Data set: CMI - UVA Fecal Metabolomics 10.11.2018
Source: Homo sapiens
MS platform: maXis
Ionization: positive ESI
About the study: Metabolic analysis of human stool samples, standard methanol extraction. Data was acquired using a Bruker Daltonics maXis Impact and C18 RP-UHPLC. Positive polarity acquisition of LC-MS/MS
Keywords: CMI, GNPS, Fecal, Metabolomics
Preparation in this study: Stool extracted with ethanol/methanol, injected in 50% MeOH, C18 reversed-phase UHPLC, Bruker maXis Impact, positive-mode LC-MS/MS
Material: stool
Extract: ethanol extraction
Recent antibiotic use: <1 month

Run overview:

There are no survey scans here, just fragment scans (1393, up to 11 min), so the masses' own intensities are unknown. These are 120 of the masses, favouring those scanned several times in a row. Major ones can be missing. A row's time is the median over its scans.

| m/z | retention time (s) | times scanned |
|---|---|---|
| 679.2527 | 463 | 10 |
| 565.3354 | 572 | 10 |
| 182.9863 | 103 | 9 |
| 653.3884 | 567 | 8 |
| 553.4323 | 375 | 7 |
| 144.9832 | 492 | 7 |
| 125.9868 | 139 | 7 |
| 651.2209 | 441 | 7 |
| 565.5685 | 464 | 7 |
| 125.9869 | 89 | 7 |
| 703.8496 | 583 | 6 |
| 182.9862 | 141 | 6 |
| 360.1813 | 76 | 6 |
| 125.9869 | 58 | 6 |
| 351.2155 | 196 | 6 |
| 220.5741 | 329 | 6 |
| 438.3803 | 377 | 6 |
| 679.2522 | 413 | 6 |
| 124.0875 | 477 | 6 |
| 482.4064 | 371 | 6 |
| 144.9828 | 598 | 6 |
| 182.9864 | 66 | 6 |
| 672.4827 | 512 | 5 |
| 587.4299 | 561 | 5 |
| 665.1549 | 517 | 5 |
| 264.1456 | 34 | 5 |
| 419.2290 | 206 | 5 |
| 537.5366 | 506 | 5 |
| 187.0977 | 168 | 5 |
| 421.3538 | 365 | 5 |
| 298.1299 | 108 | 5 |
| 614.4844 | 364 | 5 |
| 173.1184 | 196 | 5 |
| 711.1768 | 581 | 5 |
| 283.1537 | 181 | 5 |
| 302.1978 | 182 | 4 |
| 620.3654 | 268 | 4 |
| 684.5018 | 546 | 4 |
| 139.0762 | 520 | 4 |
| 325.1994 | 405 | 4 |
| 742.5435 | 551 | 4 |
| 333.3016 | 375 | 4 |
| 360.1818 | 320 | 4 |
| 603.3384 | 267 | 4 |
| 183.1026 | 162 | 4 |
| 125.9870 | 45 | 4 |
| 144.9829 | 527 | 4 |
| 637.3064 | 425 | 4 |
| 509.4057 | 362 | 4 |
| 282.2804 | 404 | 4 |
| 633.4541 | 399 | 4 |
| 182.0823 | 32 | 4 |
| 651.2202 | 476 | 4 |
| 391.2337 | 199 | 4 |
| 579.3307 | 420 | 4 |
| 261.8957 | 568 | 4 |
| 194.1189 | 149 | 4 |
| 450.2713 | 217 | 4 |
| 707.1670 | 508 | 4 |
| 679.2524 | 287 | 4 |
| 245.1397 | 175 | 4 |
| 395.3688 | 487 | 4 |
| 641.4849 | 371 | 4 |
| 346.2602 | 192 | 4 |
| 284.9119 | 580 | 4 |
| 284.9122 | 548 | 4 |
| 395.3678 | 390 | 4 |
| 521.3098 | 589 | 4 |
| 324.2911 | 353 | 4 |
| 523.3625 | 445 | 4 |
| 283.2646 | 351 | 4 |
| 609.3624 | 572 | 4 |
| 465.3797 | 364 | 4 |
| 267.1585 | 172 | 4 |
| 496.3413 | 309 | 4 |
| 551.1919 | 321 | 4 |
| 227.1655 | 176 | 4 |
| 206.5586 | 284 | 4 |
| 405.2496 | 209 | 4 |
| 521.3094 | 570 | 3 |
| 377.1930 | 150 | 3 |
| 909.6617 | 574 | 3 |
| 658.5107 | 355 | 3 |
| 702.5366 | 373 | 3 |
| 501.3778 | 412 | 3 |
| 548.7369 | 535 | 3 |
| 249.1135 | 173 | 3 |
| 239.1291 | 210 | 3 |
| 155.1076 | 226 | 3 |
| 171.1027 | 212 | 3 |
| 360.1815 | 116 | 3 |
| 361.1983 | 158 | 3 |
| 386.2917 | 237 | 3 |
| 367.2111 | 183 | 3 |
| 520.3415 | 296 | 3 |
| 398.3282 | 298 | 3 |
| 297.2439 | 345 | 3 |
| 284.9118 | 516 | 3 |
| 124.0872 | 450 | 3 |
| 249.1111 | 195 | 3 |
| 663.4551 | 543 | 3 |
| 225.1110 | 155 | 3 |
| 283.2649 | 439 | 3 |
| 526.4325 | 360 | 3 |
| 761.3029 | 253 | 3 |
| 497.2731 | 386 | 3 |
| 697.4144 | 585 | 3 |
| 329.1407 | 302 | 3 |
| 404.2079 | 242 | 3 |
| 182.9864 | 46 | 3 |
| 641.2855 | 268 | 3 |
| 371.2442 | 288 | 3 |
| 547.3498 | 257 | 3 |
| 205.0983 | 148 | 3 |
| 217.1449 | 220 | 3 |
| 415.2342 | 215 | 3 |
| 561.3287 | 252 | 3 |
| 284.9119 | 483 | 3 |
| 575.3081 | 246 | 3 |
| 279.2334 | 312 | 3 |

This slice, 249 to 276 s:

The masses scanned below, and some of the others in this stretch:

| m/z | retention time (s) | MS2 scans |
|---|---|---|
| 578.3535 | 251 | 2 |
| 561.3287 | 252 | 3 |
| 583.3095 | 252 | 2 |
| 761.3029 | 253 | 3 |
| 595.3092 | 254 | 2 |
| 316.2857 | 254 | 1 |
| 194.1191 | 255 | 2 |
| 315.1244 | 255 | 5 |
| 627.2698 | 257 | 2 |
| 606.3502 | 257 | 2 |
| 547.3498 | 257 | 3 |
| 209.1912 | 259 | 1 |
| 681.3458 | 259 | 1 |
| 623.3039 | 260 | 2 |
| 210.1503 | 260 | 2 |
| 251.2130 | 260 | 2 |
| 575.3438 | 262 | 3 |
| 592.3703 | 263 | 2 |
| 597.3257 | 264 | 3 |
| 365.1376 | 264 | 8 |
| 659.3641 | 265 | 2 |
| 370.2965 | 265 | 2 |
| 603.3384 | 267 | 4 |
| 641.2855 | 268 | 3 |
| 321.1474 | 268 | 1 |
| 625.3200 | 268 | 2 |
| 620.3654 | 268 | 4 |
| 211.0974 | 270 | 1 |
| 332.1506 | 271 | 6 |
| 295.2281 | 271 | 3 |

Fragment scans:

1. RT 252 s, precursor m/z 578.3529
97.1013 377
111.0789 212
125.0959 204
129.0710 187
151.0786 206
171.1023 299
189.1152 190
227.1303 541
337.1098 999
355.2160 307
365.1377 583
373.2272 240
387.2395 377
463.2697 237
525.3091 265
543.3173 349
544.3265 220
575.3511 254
Ion formula probably C28H52NO11+. A better scan would help confirm this.

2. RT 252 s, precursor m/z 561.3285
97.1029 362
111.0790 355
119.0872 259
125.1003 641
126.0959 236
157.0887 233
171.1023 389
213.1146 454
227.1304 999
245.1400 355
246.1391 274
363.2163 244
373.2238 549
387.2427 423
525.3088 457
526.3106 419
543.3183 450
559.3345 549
The ion is C28H49O11+. A better scan would help confirm this.

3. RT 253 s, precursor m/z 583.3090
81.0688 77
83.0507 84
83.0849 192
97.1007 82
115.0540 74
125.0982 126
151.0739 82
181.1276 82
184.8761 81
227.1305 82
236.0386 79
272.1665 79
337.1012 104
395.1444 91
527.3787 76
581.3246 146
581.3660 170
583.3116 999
Ion formula probably C28H48NaO11+. Another ion of the same compound would help confirm this.

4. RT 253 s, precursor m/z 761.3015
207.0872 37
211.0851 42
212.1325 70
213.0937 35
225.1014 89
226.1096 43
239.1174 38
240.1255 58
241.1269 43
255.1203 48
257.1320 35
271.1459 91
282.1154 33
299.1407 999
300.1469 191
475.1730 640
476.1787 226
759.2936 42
Ion formula probably C39H45N4O12+.
Structure candidates for C39H44N4O12 [M+H]+, most likely first:
- Bilirubin glucuronide, C=CC1=C(C)C(=Cc2[nH]c(Cc3[nH]c(C=C4NC(=O)C(C)=C4C=C)c(C)c3CCC(=O)O)c(CCC(=O)OC3OC(C(=O)O)C(O)C(O)C3O)c2C)NC1=O (0.27)
- mono(glucosyluronic acid)bilirubin, C=CC1=C(C)C(=Cc2[nH]c(Cc3[nH]c(C=C4NC(=O)C(C)=C4C=C)c(C)c3CCC(=O)OC3OC(C(=O)O)C(O)C(O)C3O)c(CCC(=O)O)c2C)NC1=O (0.24)
- C=CC1=C(C)C(=Cc2[nH]c(Cc3[nH]c(C=C4NC(=O)C(C)=C4C=C)c(C)c3CCC(=O)OC3C(O)C(O)OC(C(=O)O)C3O)c(CCC(=O)O)c2C)NC1=O (0.06)
- C=CC1=C(C)C(=Cc2[nH]c(Cc3[nH]c(C=C4NC(=O)C(C)=C4C=C)c(C)c3CCC(=O)O)c(CCC(=O)OC3C(O)C(O)OC(C(=O)O)C3O)c2C)NC1=O (0.06)
- C=CC1=C(C)C(=Cc2[nH]c(Cc3[nH]c(C=C4NC(=O)C(C)=C4C=C)c(C)c3CCC(=O)O)c(CCC(=O)OC3C(O)OC(C(=O)O)C(O)C3O)c2C)NC1=O (0.04)
- other (0.33)
Peak assignments:
- 475.1730 = C23H27N2O9+
- 299.1407 = C17H19N2O3+
- 271.1459 = C16H19N2O2+
- 255.1203 = C8H19N2O7+
- 240.1255 = C12H18NO4+
- 226.1096 = C11H16NO4+

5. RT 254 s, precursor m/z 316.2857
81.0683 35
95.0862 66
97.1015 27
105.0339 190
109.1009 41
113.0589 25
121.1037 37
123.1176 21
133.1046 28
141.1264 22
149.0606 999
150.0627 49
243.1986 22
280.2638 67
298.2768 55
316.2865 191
Ion formula probably C18H38NO3+.

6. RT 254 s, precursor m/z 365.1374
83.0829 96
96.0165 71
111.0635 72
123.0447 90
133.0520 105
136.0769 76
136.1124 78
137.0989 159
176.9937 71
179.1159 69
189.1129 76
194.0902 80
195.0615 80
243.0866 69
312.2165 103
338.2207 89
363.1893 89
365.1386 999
Ion formula probably C20H22NaO5+. A better scan would help confirm this.

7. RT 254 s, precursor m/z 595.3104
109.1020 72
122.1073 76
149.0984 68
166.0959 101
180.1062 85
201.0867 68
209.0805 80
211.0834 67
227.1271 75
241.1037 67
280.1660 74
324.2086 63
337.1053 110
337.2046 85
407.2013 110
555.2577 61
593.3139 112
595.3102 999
Ion formula probably C32H41N4O7+. What was isolated is the M+2 isotope of that ion.

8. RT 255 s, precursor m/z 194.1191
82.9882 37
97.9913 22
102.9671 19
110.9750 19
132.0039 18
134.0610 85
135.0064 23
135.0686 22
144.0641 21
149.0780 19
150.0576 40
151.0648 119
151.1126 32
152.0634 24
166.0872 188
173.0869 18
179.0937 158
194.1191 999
[M+H]+ of C11H15NO2; a weak lead is Ethyl 4-(dimethylamino)benzoate, CCOC(=O)c1ccc(N(C)C)cc1 or something close to it.

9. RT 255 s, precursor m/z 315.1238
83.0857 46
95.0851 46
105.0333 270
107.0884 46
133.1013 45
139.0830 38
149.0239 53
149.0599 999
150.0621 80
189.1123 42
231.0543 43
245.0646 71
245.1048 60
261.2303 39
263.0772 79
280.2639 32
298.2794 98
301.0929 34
[M+H]+ of C18H18O5; a weak lead is Diethylene glycol dibenzoate, O=C(OCCOCCOC(=O)c1ccccc1)c1ccccc1 or something close to it.
Structure candidates for C18H18O5 [M+H]+, most likely first:
- Diethylene glycol dibenzoate, O=C(OCCOCCOC(=O)c1ccccc1)c1ccccc1 (0.45)
- other (0.55)
Peak assignments:
- 149.0599 = C9H9O2+
- 149.0239 = C8H5O3+
- 133.1013 = C10H13+
- 105.0333 = C7H5O+
- 95.0851 = C7H11+
- 83.0857 = C6H11+

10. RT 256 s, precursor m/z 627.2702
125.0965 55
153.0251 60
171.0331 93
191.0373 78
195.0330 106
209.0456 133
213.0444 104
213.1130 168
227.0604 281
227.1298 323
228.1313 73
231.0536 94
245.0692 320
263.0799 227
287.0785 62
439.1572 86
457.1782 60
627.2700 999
Unassigned.

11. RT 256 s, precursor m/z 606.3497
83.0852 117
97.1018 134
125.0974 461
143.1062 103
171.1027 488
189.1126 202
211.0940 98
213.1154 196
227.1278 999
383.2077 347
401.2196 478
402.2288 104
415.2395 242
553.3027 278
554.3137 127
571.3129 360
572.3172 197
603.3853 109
Ion formula probably C29H52NO12+.
Peak assignments:
- 571.3129 = C29H47O11+ (H2O + NH3 lost)
- 554.3137 = C29H46O10+•
- 553.3027 = C29H45O10+ (2 H2O + NH3 lost)
- 402.2288 = C20H34O8+•
- 401.2196 = C20H33O8+
- 383.2077 = C20H31O7+
- 227.1278 = C12H19O4+
- 213.1154 = C14H15NO+•
- 189.1126 = C9H17O4+
- 171.1027 = C9H15O3+
- 125.0974 = C8H13O+
- 97.1018 = C7H13+
- 83.0852 = C6H11+

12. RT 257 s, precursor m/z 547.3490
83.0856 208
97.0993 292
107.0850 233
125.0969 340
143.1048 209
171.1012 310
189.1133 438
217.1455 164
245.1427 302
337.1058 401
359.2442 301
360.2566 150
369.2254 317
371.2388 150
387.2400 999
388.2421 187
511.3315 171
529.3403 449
The ion is C28H51O10+. A better scan would help confirm this.

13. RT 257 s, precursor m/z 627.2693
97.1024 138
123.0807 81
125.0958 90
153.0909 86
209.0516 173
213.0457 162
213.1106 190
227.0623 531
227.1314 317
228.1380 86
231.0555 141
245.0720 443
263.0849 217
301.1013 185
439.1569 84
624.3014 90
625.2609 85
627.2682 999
Small ions: 97.1024 C7H13+.

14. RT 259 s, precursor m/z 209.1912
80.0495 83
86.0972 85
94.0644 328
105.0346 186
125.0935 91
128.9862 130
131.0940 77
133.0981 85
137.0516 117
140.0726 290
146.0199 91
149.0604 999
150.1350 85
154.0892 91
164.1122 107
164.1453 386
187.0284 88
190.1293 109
The ion is C14H25O+. A better scan would help confirm this. Some main peaks are unassigned, so the spectrum may be mixed.

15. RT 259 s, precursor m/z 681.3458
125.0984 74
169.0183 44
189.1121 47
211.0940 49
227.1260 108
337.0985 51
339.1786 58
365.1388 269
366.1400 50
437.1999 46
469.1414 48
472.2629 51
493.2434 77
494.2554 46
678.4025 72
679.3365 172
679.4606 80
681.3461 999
Ion formula probably C33H54NaO13+. Another ion of the same compound would help confirm this.
Peak assignments:
- 681.3461 = C33H54NaO13+ precursor
- 494.2554 = C26H38O9+•
- 437.1999 = C17H34NaO11+
- 339.1786 = C16H28NaO6+
- 337.0985 = C9H21O13+
- 227.1260 = C10H20NaO4+
- 211.0940 = C9H16NaO4+
- 189.1121 = C9H17O4+

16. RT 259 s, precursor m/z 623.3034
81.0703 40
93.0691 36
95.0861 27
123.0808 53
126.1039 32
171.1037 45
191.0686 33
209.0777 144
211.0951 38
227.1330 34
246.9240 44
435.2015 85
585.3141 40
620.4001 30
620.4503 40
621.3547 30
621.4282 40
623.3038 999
Small ions: 95.0861 C7H11+, 81.0703 C6H9+.

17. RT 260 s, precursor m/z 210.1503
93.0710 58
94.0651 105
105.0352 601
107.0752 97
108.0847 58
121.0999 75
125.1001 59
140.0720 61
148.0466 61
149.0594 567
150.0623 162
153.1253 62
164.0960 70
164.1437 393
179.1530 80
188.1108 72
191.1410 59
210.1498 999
The ion is C12H20NO2+. A better scan would help confirm this.

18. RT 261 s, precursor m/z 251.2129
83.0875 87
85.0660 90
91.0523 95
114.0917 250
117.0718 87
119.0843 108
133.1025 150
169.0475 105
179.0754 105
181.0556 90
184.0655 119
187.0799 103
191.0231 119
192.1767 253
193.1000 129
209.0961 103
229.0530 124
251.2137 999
Ion formula probably C15H27N2O+. A better scan would help confirm this.

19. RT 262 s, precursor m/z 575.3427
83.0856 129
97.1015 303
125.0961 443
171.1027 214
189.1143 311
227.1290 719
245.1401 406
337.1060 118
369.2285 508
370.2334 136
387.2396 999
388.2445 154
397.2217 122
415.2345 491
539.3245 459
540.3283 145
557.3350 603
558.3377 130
Ion formula probably C29H51O11+.
Peak assignments:
- 557.3350 = C29H49O10+ (H2O lost)
- 539.3245 = C29H47O9+ (2 H2O lost)
- 415.2345 = C21H35O8+
- 387.2396 = C20H35O7+
- 369.2285 = C20H33O6+
- 245.1401 = C12H21O5+
- 227.1290 = C12H19O4+
- 171.1027 = C9H15O3+
- 125.0961 = C8H13O+
- 97.1015 = C7H13+
- 83.0856 = C6H11+

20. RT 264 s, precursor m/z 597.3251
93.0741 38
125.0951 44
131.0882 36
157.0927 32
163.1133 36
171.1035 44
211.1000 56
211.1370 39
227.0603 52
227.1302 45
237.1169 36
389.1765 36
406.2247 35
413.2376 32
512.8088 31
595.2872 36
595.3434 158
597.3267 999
Ion formula probably C29H50NaO11+. Another ion of the same compound would help confirm this.

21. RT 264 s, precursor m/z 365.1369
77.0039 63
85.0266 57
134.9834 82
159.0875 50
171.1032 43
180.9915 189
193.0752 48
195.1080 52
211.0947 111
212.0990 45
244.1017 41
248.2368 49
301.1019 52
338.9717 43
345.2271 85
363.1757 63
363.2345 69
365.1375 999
Ion formula probably C20H22NaO5+. A better scan would help confirm this.

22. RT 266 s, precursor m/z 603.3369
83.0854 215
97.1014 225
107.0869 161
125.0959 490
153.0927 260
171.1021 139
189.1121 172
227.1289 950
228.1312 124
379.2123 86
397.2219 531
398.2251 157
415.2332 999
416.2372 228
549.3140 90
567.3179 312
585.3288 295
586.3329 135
Ion formula probably C30H51O12+.
Peak assignments:
- 585.3288 = C30H49O11+ (H2O lost)
- 567.3179 = C30H47O10+ (2 H2O lost)
- 415.2332 = C21H35O8+
- 397.2219 = C21H33O7+
- 379.2123 = C21H31O6+
- 227.1289 = C12H19O4+
- 189.1121 = C9H17O4+
- 171.1021 = C9H15O3+
- 153.0927 = C9H13O2+
- 125.0959 = C8H13O+
- 107.0869 = C8H11+
- 97.1014 = C7H13+
- 83.0854 = C6H11+

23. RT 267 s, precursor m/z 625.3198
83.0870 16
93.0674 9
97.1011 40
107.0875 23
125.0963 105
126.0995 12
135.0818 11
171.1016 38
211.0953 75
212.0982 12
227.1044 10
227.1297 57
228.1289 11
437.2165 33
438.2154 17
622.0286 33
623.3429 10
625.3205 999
Ion formula probably C30H50NaO12+.
Peak assignments:
- 625.3205 = C30H50NaO12+ precursor
- 437.2165 = C21H34NaO8+
- 227.1297 = C12H19O4+
- 227.1044 = C13H16NaO2+
- 211.0953 = C9H16NaO4+
- 171.1016 = C9H15O3+
- 135.0818 = C9H11O+
- 125.0963 = C8H13O+
- 97.1011 = C7H13+

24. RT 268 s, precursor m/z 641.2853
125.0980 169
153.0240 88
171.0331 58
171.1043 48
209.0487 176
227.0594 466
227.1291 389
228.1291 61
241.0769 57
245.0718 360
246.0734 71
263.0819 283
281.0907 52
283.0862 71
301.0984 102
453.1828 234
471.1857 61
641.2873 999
Not annotated.

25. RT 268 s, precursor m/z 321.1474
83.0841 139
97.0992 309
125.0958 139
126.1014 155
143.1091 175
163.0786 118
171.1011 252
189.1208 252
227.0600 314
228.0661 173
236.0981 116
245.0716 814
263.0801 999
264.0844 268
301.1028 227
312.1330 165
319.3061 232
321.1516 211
Ion formula probably C17H17N6O+.

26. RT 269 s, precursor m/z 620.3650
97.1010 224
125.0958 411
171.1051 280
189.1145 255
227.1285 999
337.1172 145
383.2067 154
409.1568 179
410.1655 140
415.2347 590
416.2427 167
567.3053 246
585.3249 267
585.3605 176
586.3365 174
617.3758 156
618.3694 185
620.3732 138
Ion formula probably C30H54NO12+. A better scan would help confirm this.
Peak assignments:
- 620.3732 = C30H54NO12+ precursor
- 586.3365 = C30H50O11+•
- 416.2427 = C21H36O8+•
- 415.2347 = C21H35O8+
- 410.1655 = C16H28NO11+
- 383.2067 = C20H31O7+
- 337.1172 = C16H19NO7+•
- 227.1285 = C12H19O4+
- 171.1051 = C12H13N+•
- 125.0958 = C8H13O+
- 97.1010 = C7H13+

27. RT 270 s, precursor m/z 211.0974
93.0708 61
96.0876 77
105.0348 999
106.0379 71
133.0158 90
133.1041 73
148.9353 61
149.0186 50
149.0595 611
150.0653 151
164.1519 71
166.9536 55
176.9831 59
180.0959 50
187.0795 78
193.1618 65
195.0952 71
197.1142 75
Likely 2-(2-Hydroxyethoxy)ethyl benzoate, O=C(OCCOCCO)c1ccccc1 (C11H14O4, [M+H]+). Likely class: Benzene and substituted derivatives. A better scan would help confirm this.
Structure candidates for C11H14O4 [M+H]+, most likely first:
- 2-(2-Hydroxyethoxy)ethyl benzoate, O=C(OCCOCCO)c1ccccc1 (0.71)
- other (0.29)
Peak assignments:
- 149.0595 = C9H9O2+ (piece *CCOC(=O)c1ccccc1)
- 105.0348 = C7H5O+ benzoyl
- 93.0708 = C7H9+

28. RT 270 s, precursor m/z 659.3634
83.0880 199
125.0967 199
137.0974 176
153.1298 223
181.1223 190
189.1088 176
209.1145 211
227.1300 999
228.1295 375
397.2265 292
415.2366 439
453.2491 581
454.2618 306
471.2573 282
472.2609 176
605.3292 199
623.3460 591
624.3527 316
Ion formula probably C33H55O13+. A better scan would help confirm this.

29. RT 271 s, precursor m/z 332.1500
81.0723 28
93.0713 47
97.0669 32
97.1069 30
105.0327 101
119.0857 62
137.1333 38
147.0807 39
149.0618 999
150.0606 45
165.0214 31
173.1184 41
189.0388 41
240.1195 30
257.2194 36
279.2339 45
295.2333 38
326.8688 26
The ion is C18H22NO5+. A better scan would help confirm this. Some main peaks are unassigned, so the spectrum may be mixed.

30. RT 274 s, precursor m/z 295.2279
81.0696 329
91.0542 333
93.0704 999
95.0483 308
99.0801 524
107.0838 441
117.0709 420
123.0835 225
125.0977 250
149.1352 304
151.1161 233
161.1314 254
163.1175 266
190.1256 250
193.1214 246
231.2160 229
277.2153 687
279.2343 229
The ion is C18H31O3+.

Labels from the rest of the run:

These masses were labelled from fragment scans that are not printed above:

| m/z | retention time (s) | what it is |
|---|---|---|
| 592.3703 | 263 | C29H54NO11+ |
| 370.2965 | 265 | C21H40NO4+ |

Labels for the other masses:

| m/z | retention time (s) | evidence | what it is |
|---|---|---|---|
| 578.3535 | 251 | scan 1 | tentatively C28H52NO11+ |
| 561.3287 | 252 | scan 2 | probably C28H49O11+ |
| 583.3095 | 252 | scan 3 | tentatively C28H48NaO11+ |
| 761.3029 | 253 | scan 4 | tentatively C39H45N4O12+ |
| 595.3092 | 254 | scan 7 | perhaps an isotope peak of C32H41N4O7+ |
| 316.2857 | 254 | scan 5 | tentatively C18H38NO3+ |
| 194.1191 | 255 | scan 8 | tentatively Ethyl 4-(dimethylamino)benzoate or an isomer, C11H15NO2 [M+H]+ |
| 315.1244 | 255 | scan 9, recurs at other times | tentatively Diethylene glycol dibenzoate or an isomer, C18H18O5 [M+H]+, usually a lab contaminant (perhaps background, or a peak's tail) |
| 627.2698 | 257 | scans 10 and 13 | unknown |
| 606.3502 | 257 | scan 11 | tentatively C29H52NO12+ |
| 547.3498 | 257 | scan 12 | probably C28H51O10+ |
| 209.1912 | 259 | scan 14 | probably C14H25O+ (the spectrum may be mixed) |
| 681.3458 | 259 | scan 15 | tentatively C33H54NaO13+ |
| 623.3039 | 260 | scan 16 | unknown |
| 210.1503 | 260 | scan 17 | probably C12H20NO2+ |
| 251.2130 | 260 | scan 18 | tentatively C15H27N2O+ |
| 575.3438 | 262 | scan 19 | tentatively C29H51O11+ |
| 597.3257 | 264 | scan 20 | tentatively C29H50NaO11+ |
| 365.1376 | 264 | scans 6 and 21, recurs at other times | tentatively C20H22NaO5+ (perhaps background, or a peak's tail) |
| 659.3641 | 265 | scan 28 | tentatively C33H55O13+ |
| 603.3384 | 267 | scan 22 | tentatively C30H51O12+ |
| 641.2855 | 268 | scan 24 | unknown |
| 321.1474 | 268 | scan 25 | tentatively C17H17N6O+ |
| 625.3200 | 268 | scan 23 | tentatively C30H50NaO12+ |
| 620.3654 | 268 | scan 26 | tentatively C30H54NO12+ |
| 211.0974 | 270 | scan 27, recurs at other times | likely 2-(2-Hydroxyethoxy)ethyl benzoate, C11H14O4 [M+H]+, usually a lab contaminant (perhaps background, or a peak's tail) |
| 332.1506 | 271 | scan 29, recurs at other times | probably C18H22NO5+ (the spectrum may be mixed) (perhaps background, or a peak's tail) |
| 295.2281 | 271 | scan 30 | probably C18H31O3+ |